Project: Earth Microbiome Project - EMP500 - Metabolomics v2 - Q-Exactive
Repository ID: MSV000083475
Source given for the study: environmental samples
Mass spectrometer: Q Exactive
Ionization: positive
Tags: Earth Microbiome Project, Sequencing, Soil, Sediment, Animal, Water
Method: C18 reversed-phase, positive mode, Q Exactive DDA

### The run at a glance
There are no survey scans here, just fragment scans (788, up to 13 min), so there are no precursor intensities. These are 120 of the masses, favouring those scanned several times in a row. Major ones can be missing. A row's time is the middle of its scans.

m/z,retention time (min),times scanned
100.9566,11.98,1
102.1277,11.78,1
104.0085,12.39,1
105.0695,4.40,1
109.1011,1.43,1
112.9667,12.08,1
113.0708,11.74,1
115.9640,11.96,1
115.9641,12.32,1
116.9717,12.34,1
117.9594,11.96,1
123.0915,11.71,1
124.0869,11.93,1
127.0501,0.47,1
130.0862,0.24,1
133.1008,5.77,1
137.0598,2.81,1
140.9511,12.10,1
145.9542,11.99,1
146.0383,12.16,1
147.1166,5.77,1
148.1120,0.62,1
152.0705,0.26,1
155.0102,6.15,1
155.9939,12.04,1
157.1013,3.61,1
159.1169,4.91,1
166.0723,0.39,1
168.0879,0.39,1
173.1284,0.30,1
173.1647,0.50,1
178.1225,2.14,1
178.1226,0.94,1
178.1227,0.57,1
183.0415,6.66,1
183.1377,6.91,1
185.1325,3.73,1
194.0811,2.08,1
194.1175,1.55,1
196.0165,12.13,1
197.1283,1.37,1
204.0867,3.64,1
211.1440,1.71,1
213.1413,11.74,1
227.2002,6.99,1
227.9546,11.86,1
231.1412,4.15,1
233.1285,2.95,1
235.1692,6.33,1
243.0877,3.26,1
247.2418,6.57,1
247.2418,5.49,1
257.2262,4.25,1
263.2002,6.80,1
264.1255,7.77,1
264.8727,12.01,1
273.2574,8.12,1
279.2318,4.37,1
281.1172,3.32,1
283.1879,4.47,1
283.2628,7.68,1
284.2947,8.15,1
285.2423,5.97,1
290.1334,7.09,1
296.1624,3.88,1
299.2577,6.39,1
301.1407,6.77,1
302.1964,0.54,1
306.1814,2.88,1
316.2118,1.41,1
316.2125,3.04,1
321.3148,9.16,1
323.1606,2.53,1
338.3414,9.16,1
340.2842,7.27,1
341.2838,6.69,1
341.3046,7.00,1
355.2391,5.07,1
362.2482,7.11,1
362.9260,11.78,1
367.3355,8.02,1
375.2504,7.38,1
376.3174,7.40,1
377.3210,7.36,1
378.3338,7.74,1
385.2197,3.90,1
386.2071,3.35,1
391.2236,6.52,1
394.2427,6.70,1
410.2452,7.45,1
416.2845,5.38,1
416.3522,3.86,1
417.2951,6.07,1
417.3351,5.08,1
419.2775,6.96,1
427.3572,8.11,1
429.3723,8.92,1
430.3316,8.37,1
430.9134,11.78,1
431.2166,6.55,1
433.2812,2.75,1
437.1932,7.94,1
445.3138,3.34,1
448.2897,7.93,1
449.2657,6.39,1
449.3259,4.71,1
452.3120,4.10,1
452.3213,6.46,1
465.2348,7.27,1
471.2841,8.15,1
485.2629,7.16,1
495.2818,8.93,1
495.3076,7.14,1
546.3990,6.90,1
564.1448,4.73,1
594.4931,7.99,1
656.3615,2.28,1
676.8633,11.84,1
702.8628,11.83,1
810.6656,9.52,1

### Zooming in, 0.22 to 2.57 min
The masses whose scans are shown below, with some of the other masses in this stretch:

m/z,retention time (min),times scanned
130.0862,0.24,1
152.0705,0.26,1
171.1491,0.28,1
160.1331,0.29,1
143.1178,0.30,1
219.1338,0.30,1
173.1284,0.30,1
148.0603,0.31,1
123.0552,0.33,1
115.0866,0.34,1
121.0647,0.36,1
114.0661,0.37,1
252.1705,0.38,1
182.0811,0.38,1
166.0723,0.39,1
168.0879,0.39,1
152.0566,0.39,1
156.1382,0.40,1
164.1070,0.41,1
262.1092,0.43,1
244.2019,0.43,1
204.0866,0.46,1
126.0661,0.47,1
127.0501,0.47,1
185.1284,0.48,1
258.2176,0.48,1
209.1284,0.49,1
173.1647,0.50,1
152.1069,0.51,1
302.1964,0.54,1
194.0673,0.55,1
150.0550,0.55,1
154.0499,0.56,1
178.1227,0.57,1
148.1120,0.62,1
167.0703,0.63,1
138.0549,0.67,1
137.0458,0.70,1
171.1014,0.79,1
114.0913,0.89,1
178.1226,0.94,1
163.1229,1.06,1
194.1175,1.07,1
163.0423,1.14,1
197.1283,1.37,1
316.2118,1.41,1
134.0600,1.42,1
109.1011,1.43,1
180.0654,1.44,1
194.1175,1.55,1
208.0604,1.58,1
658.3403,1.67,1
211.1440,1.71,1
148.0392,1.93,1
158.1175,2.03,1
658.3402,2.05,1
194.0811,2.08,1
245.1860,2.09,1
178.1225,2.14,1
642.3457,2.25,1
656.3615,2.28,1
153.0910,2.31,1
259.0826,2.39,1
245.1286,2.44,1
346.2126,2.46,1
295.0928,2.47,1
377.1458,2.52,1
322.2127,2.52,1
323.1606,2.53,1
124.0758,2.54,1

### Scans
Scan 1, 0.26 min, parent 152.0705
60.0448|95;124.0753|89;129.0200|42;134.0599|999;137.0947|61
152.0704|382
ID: Composition C8H10NO2+; not identified further. Estimated probability 1.00.
Peak assignments:
152.0704 = precursor
134.0599 = C8H8NO+ loss of H2O
124.0753 = C7H10NO+ loss of CO
60.0448 = C2H6NO+ loss of C6H4O

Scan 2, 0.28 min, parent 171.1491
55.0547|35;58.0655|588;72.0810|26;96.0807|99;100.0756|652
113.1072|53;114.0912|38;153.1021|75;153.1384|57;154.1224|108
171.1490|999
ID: Composition C9H19N2O+; not identified further. Estimated probability 0.99.
Peak assignments:
171.1490 = precursor
154.1224 = C9H16NO+ loss of NH3
153.1384 = C9H17N2+ loss of H2O
114.0912 = C6H12NO+ loss of C3H7N
113.1072 = C6H13N2+ loss of C3H6O
100.0756 = C5H10NO+ loss of C4H9N
96.0807 = C6H10N+ loss of C3H9NO
72.0810 = C4H10N+ loss of C5H9NO
58.0655 = C3H8N+
55.0547 = C4H7+

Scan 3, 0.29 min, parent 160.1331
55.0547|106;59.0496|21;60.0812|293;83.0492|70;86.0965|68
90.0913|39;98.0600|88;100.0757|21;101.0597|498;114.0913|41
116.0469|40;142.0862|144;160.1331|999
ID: Composition C8H18NO2+; not identified further. Estimated probability 1.00.
Peak assignments:
160.1331 = precursor
114.0913 = C6H12NO+ loss of C2H6O
101.0597 = C5H9O2+ loss of C3H9N
100.0757 = C5H10NO+ loss of C3H8O
98.0600 = C5H8NO+
90.0913 = C4H12NO+ loss of C4H6O
86.0965 = C5H12N+ loss of C3H6O2
83.0492 = C5H7O+
60.0812 = C3H10N+
59.0496 = C3H7O+
55.0547 = C4H7+

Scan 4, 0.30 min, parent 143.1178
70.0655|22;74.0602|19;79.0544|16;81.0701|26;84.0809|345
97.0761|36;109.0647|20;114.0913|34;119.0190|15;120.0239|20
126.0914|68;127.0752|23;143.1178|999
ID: Composition C7H15N2O+; not identified further. Estimated probability 0.97.
Peak assignments:
143.1178 = precursor
126.0914 = C7H12NO+ loss of NH3
114.0913 = C6H12NO+ loss of CH3N
97.0761 = C5H9N2+ loss of C2H6O
84.0809 = C5H10N+ loss of C2H5NO
81.0701 = C6H9+ loss of CH6N2O
79.0544 = C6H7+
74.0602 = C3H8NO+ loss of C4H7N
70.0655 = C4H8N+ loss of C3H7NO

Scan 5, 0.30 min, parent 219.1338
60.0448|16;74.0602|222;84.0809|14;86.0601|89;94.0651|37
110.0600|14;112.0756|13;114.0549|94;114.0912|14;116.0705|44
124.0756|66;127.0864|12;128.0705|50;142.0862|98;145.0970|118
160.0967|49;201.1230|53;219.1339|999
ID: Composition C9H19N2O4+; not identified further. Estimated probability 1.00.
Peak assignments:
219.1339 = precursor
201.1230 = C9H17N2O3+ loss of H2O
160.0967 = C7H14NO3+ loss of C2H5NO
145.0970 = C6H13N2O2+ loss of C3H6O2
142.0862 = C7H12NO2+ loss of C2H7NO2
128.0705 = C6H10NO2+ loss of C3H9NO2
127.0864 = C6H11N2O+ loss of C3H8O3
124.0756 = C7H10NO+
116.0705 = C5H10NO2+
114.0912 = C6H12NO+
114.0549 = C5H8NO2+
112.0756 = C6H10NO+
110.0600 = C6H8NO+
94.0651 = C6H8N+
86.0601 = C4H8NO+
84.0809 = C5H10N+
74.0602 = C3H8NO+
60.0448 = C2H6NO+

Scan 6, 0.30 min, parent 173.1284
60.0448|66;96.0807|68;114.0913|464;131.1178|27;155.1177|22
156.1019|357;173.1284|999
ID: Likely formula C8H16N2O2 ([M+H]+, ion C8H17N2O2+). Estimated probability 0.88.
Peak assignments:
173.1284 = precursor
156.1019 = C8H14NO2+ loss of NH3
155.1177 = C8H15N2O+ loss of H2O
131.1178 = C6H15N2O+ loss of C2H2O
114.0913 = C6H12NO+ loss of C2H5NO
96.0807 = C6H10N+ loss of C2H7NO2
60.0448 = C2H6NO+

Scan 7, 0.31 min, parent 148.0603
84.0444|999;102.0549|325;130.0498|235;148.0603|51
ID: Level 2: glutamic acid | C5H9NO4 | [M+H]+ | NC(CCC(=O)O)C(=O)O.
Peak assignments:
148.0603 = precursor
130.0498 = C5H8NO3+ loss of H2O
102.0549 = C4H8NO2+ loss of CH2O2
84.0444 = C4H6NO+ loss of CH2O2 + H2O

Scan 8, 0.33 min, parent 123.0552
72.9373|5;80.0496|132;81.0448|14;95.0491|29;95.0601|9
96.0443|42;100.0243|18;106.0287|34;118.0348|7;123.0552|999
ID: Nicotinamide, NC(=O)c1cccnc1; C6H6N2O, [M+H]+. No standard was run. Estimated probability 0.91. Likely class: Pyridines and derivatives.
Peak assignments:
123.0552 = precursor
106.0287 = C6H4NO+ loss of NH3
96.0443 = C5H6NO+ loss of HCN
95.0601 = C5H7N2+ loss of CO
81.0448 = C4H5N2+ loss of C2H2O
80.0496 = C5H6N+ loss of HNCO
Structure candidates for C6H6N2O [M+H]+, most likely first:
Nicotinamide, NC(=O)c1cccnc1, p=91%
something else, p=9%

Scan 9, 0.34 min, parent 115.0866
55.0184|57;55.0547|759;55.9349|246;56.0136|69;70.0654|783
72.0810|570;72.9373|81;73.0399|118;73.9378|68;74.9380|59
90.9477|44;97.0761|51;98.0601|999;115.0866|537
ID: Composition C5H11N2O+; not identified further. Estimated probability 1.00.
Peak assignments:
115.0866 = precursor
98.0601 = C5H8NO+ loss of NH3
97.0761 = C5H9N2+ loss of H2O
73.0399 = C2H5N2O+ loss of C3H6
72.0810 = C4H10N+ loss of HNCO
70.0654 = C4H8N+ loss of CH3NO
56.0136 = C2H2NO+ loss of C3H9N
55.0547 = C4H7+ loss of CH4N2O
55.0184 = C3H3O+ loss of C2H8N2

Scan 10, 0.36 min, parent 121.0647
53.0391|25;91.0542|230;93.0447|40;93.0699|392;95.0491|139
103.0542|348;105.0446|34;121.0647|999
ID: Composition C8H9O+; not identified further. Estimated probability 1.00.
Peak assignments:
121.0647 = precursor
103.0542 = C8H7+ loss of H2O
95.0491 = C6H7O+ loss of C2H2
93.0699 = C7H9+ loss of CO
91.0542 = C7H7+ loss of CH2O
53.0391 = C4H5+ loss of C4H4O

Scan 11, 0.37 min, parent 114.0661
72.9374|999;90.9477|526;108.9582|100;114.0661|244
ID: Composition C4H8N3O+; not identified further. This scan alone may not settle the call. Some main peaks are unassigned, so the spectrum may be mixed.

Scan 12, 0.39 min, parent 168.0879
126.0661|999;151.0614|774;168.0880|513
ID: Likely formula C6H9N5O ([M+H]+, ion C6H10N5O+). Estimated probability 0.95.
Peak assignments:
168.0880 = precursor
151.0614 = C6H7N4O+ loss of NH3
126.0661 = C5H8N3O+ loss of CH2N2

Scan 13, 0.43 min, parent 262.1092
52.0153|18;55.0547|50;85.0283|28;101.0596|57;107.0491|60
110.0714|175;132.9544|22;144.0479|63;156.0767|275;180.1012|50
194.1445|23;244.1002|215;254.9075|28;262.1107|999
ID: Fragments with one fitting formula: 110.0714 C5H8N3+, 107.0491 C7H7O+, 101.0596 C5H9O2+, 85.0283 C4H5O2+, 55.0547 C4H7+. Possible markers: 110.0714 (histidine immonium). No confident formula. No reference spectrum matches.

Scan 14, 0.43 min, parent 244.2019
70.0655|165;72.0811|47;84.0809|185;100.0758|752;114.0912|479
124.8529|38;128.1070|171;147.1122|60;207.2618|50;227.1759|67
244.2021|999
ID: Composition C12H26N3O2+; not identified further. Estimated probability 1.00.
Peak assignments:
244.2021 = precursor
227.1759 = C12H23N2O2+ loss of NH3
147.1122 = C6H15N2O2+ loss of C6H11N
128.1070 = C7H14NO+
114.0912 = C6H12NO+
100.0758 = C5H10NO+
84.0809 = C5H10N+
72.0811 = C4H10N+
70.0655 = C4H8N+

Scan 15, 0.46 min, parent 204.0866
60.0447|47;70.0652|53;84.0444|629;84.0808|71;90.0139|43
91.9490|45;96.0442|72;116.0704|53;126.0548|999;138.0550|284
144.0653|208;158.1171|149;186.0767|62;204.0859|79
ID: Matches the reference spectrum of N-acetylglucosamine. Formula C8H15NO6, ion [M+H-H2O]+, structure C1(NC(C)=O)C(O)OC(CO)C(O)C1O.
Peak assignments:
204.0859 = precursor
186.0767 = C8H12NO4+ loss of H2O
144.0653 = C6H10NO3+ loss of C2H4O2
138.0550 = C7H8NO2+
126.0548 = C6H8NO2+ loss of C2H6O3
96.0442 = C5H6NO+
84.0808 = C5H10N+
84.0444 = C4H6NO+
60.0447 = C2H6NO+

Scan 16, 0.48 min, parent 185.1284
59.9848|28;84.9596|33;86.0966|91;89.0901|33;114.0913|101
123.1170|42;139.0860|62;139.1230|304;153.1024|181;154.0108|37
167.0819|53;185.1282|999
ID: Composition C9H17N2O2+; not identified further. Estimated probability 0.97. Likely class: Carboxylic acids and derivatives.
Peak assignments:
185.1282 = precursor
153.1024 = C8H13N2O+ loss of CH4O
139.1230 = C8H15N2+ loss of CH2O2
139.0860 = C7H11N2O+ loss of C2H6O
114.0913 = C6H12NO+ loss of C3H5NO
86.0966 = C5H12N+ loss of C4H5NO2

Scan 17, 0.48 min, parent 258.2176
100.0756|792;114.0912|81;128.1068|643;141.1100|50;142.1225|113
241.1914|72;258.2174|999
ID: Likely formula C13H27N3O2 ([M+H]+, ion C13H28N3O2+). Estimated probability 0.86.
Peak assignments:
258.2174 = precursor
241.1914 = C13H25N2O2+ loss of NH3
142.1225 = C8H16NO+
128.1068 = C7H14NO+
114.0912 = C6H12NO+
100.0756 = C5H10NO+
Structure candidates for C13H27N3O2 [M+H]+, most likely first:
CCCC(=O)NCCCCNCCCNC(C)=O (in silico), p=12%
CCCC(=O)NCCCNCCCCNC(C)=O (in silico), p=7%
something else, p=81%

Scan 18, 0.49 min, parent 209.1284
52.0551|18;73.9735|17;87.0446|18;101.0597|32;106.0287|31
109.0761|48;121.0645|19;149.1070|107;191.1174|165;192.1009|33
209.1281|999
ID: Composition C11H17N2O2+; not identified further. Estimated probability 0.99.
Peak assignments:
209.1281 = precursor
192.1009 = C11H14NO2+ loss of NH3
191.1174 = C11H15N2O+ loss of H2O
149.1070 = C9H13N2+ loss of C2H4O2
121.0645 = C8H9O+ loss of C3H8N2O
109.0761 = C6H9N2+
106.0287 = C6H4NO+
101.0597 = C5H9O2+
87.0446 = C4H7O2+

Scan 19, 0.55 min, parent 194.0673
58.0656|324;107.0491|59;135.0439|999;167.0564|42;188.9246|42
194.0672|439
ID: Tentative composition C7H8N5O2+. This ion alone may not settle the call.

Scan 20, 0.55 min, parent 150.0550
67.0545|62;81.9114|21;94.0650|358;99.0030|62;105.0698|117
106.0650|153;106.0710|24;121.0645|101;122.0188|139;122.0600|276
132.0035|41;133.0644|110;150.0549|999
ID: Composition C8H8NO2+; not identified further. Estimated probability 1.00.
Peak assignments:
150.0549 = precursor
122.0600 = C7H8NO+ loss of CO
106.0650 = C7H8N+ loss of CO2
94.0650 = C6H8N+ loss of C2O2
67.0545 = C5H7+ loss of C3HNO2
Structure candidates for C8H9NO3 [M+H-H2O]+, most likely first:
Pyridoxal, Cc1ncc(CO)c(C=O)c1O, p=41%
something else, p=59%

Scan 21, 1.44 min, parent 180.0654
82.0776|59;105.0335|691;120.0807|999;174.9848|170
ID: Likely formula C9H9NO3 ([M+H]+, ion C9H10NO3+). Estimated probability 0.92.
Peak assignments:
105.0335 = C7H5O+ loss of C2H5NO2
Structure candidates for C9H9NO3 [M+H]+, most likely first:
Hippuric acid, O=C(O)CNC(=O)c1ccccc1, p=38%
endo-N-Hydroxy-5-norbornene-2,3-dicarboximide, O=C1C2C3C=CC(C3)C2C(=O)N1O, p=6%
O=C(O)CNC=C1C=CC=CC1=O, p=4%
something else, p=52%

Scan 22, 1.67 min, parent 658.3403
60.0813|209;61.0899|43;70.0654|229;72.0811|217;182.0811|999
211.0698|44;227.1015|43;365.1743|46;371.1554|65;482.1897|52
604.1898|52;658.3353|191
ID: Fragments with one fitting formula: 72.0811 C4H10N+, 70.0654 C4H8N+, 60.0813 C3H10N+. Possible markers: 70.0654 (proline immonium). No confident formula. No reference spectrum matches.

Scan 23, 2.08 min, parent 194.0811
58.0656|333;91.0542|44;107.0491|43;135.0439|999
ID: Composition C10H12NO3+; not identified further. Estimated probability 0.99.
Peak assignments:
135.0439 = C8H7O2+ loss of C2H5NO
107.0491 = C7H7O+ loss of C3H5NO2
91.0542 = C7H7+
58.0656 = C3H8N+
Structure candidates for C10H11NO3 [M+H]+, most likely first:
Phenylacetylglycine, O=C(O)CNC(=O)Cc1ccccc1, p=22%
something else, p=78%

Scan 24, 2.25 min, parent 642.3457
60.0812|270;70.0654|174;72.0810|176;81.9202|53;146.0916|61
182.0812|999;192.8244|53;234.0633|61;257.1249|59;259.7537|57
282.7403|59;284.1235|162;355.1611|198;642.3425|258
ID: Fragments with one fitting formula: 72.0810 C4H10N+, 70.0654 C4H8N+, 60.0812 C3H10N+. Possible markers: 70.0654 (proline immonium). Tentative formulas, best first: C30H53NNaO12+, score 0.39. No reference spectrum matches.

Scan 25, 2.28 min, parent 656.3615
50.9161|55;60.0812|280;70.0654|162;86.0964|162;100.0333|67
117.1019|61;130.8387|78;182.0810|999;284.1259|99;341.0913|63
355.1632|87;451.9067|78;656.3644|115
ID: Fragments with one fitting formula: 117.1019 C5H13N2O+, 86.0964 C5H12N+, 70.0654 C4H8N+, 60.0812 C3H10N+. Possible markers: 86.0964 (leucine or isoleucine immonium), 70.0654 (proline immonium). No confident formula. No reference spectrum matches.

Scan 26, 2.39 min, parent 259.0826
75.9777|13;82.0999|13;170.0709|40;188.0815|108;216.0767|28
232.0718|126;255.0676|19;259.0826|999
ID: Likely formula C12H10N4O3 ([M+H]+, ion C12H11N4O3+). Estimated probability 0.96. Likely class: Pteridines and derivatives.
Peak assignments:
259.0826 = precursor
232.0718 = C11H10N3O3+ loss of HCN
216.0767 = C11H10N3O2+ loss of HNCO
188.0815 = C10H10N3O+ loss of C2HNO2
170.0709 = C10H8N3+ loss of C2H3NO3
Structure candidates for C12H10N4O3 [M+H]+, most likely first:
8-methoxy-7-methyl-1H-benzo[g]pteridine-2,4-dione, COc1cc2nc3[nH]c(=O)[nH]c(=O)c3nc2cc1C, p=9%
11-hydroxylumichrome, Cc1cc2nc3[nH]c(=O)[nH]c(=O)c3nc2cc1CO, p=7%
something else, p=84%

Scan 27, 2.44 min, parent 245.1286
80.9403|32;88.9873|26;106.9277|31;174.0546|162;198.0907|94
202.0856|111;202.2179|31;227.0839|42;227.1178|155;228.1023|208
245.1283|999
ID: Likely formula C14H16N2O2 ([M+H]+, ion C14H17N2O2+). Estimated probability 0.81.
Peak assignments:
245.1283 = precursor
228.1023 = C14H14NO2+ loss of NH3
227.1178 = C14H15N2O+ loss of H2O
202.0856 = C12H12NO2+ loss of C2H5N
198.0907 = C13H12NO+ loss of CH5NO
174.0546 = C10H8NO2+ loss of C4H9N

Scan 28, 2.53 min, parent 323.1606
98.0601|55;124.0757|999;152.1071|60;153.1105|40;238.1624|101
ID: Composition C16H23N2O5+; not identified further. This scan alone may not settle the call. Estimated probability 0.93.
Peak assignments:
152.1071 = C9H14NO+
124.0757 = C7H10NO+
98.0601 = C5H8NO+

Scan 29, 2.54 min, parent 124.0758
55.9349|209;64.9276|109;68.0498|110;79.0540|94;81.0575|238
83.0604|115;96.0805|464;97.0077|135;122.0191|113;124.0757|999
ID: Composition C7H10NO+; not identified further. This scan alone may not settle the call. Estimated probability 0.95.
Peak assignments:
124.0757 = precursor
96.0805 = C6H10N+ loss of CO
79.0540 = C6H7+ loss of CH3NO
68.0498 = C4H6N+ loss of C3H4O

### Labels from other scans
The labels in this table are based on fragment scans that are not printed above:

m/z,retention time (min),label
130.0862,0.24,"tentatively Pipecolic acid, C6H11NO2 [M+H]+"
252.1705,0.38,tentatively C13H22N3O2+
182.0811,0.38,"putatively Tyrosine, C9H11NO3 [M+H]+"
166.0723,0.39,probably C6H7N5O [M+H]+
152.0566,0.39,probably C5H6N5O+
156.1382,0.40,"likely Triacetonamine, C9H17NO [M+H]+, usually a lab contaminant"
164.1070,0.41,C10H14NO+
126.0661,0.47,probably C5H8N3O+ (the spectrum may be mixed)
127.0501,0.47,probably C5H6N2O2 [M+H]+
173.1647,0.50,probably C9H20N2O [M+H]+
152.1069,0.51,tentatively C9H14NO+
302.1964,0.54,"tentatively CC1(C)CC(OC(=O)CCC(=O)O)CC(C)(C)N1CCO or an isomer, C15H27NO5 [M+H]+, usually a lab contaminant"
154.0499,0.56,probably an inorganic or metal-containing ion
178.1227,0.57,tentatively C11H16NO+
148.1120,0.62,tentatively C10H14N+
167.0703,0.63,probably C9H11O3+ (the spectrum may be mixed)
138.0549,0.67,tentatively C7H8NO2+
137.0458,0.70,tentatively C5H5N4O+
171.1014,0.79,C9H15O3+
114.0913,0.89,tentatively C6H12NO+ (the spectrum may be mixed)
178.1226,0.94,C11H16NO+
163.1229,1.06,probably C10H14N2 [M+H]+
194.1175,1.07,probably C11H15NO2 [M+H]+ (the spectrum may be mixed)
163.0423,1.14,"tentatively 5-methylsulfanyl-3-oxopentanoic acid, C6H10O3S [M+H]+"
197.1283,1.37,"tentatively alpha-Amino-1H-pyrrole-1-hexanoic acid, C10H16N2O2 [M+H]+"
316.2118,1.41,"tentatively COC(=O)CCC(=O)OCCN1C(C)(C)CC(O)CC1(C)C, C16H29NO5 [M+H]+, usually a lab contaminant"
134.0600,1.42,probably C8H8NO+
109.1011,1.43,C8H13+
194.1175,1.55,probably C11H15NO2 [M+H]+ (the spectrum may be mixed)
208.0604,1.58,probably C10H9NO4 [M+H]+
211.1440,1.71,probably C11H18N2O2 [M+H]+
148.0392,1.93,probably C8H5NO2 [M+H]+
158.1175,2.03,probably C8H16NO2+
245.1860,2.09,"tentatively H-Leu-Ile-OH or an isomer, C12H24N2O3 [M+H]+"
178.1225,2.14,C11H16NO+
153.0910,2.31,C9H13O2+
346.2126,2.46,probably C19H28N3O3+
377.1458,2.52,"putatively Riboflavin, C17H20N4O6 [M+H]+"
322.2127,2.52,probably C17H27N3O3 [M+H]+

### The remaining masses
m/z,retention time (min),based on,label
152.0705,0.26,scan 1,C8H10NO2+
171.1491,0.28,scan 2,C9H19N2O+
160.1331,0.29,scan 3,C8H18NO2+
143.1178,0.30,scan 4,C7H15N2O+
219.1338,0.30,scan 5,C9H19N2O4+
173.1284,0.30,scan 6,probably C8H16N2O2 [M+H]+
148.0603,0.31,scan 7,"putatively glutamic acid, C5H9NO4 [M+H]+"
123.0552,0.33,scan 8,"Nicotinamide, C6H6N2O [M+H]+"
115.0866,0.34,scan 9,C5H11N2O+
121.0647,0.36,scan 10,C8H9O+
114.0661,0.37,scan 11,probably C4H8N3O+ (the spectrum may be mixed)
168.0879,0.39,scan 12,probably C6H9N5O [M+H]+
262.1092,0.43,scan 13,unlabelled
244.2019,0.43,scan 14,C12H26N3O2+
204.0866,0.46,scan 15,"putatively N-acetylglucosamine, C8H15NO6 [M+H-H2O]+"
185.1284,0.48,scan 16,C9H17N2O2+
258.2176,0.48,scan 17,probably C13H27N3O2 [M+H]+
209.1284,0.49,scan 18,C11H17N2O2+
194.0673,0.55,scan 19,tentatively C7H8N5O2+
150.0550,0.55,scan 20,C8H8NO2+
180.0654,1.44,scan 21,probably C9H9NO3 [M+H]+
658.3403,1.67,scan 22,unlabelled
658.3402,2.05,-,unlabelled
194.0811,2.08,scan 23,C10H12NO3+
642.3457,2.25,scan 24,unlabelled
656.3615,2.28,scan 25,unlabelled
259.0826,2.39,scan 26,probably C12H10N4O3 [M+H]+
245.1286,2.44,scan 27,probably C14H16N2O2 [M+H]+
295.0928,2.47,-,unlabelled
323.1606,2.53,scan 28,probably C16H23N2O5+
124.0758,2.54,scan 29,probably C7H10NO+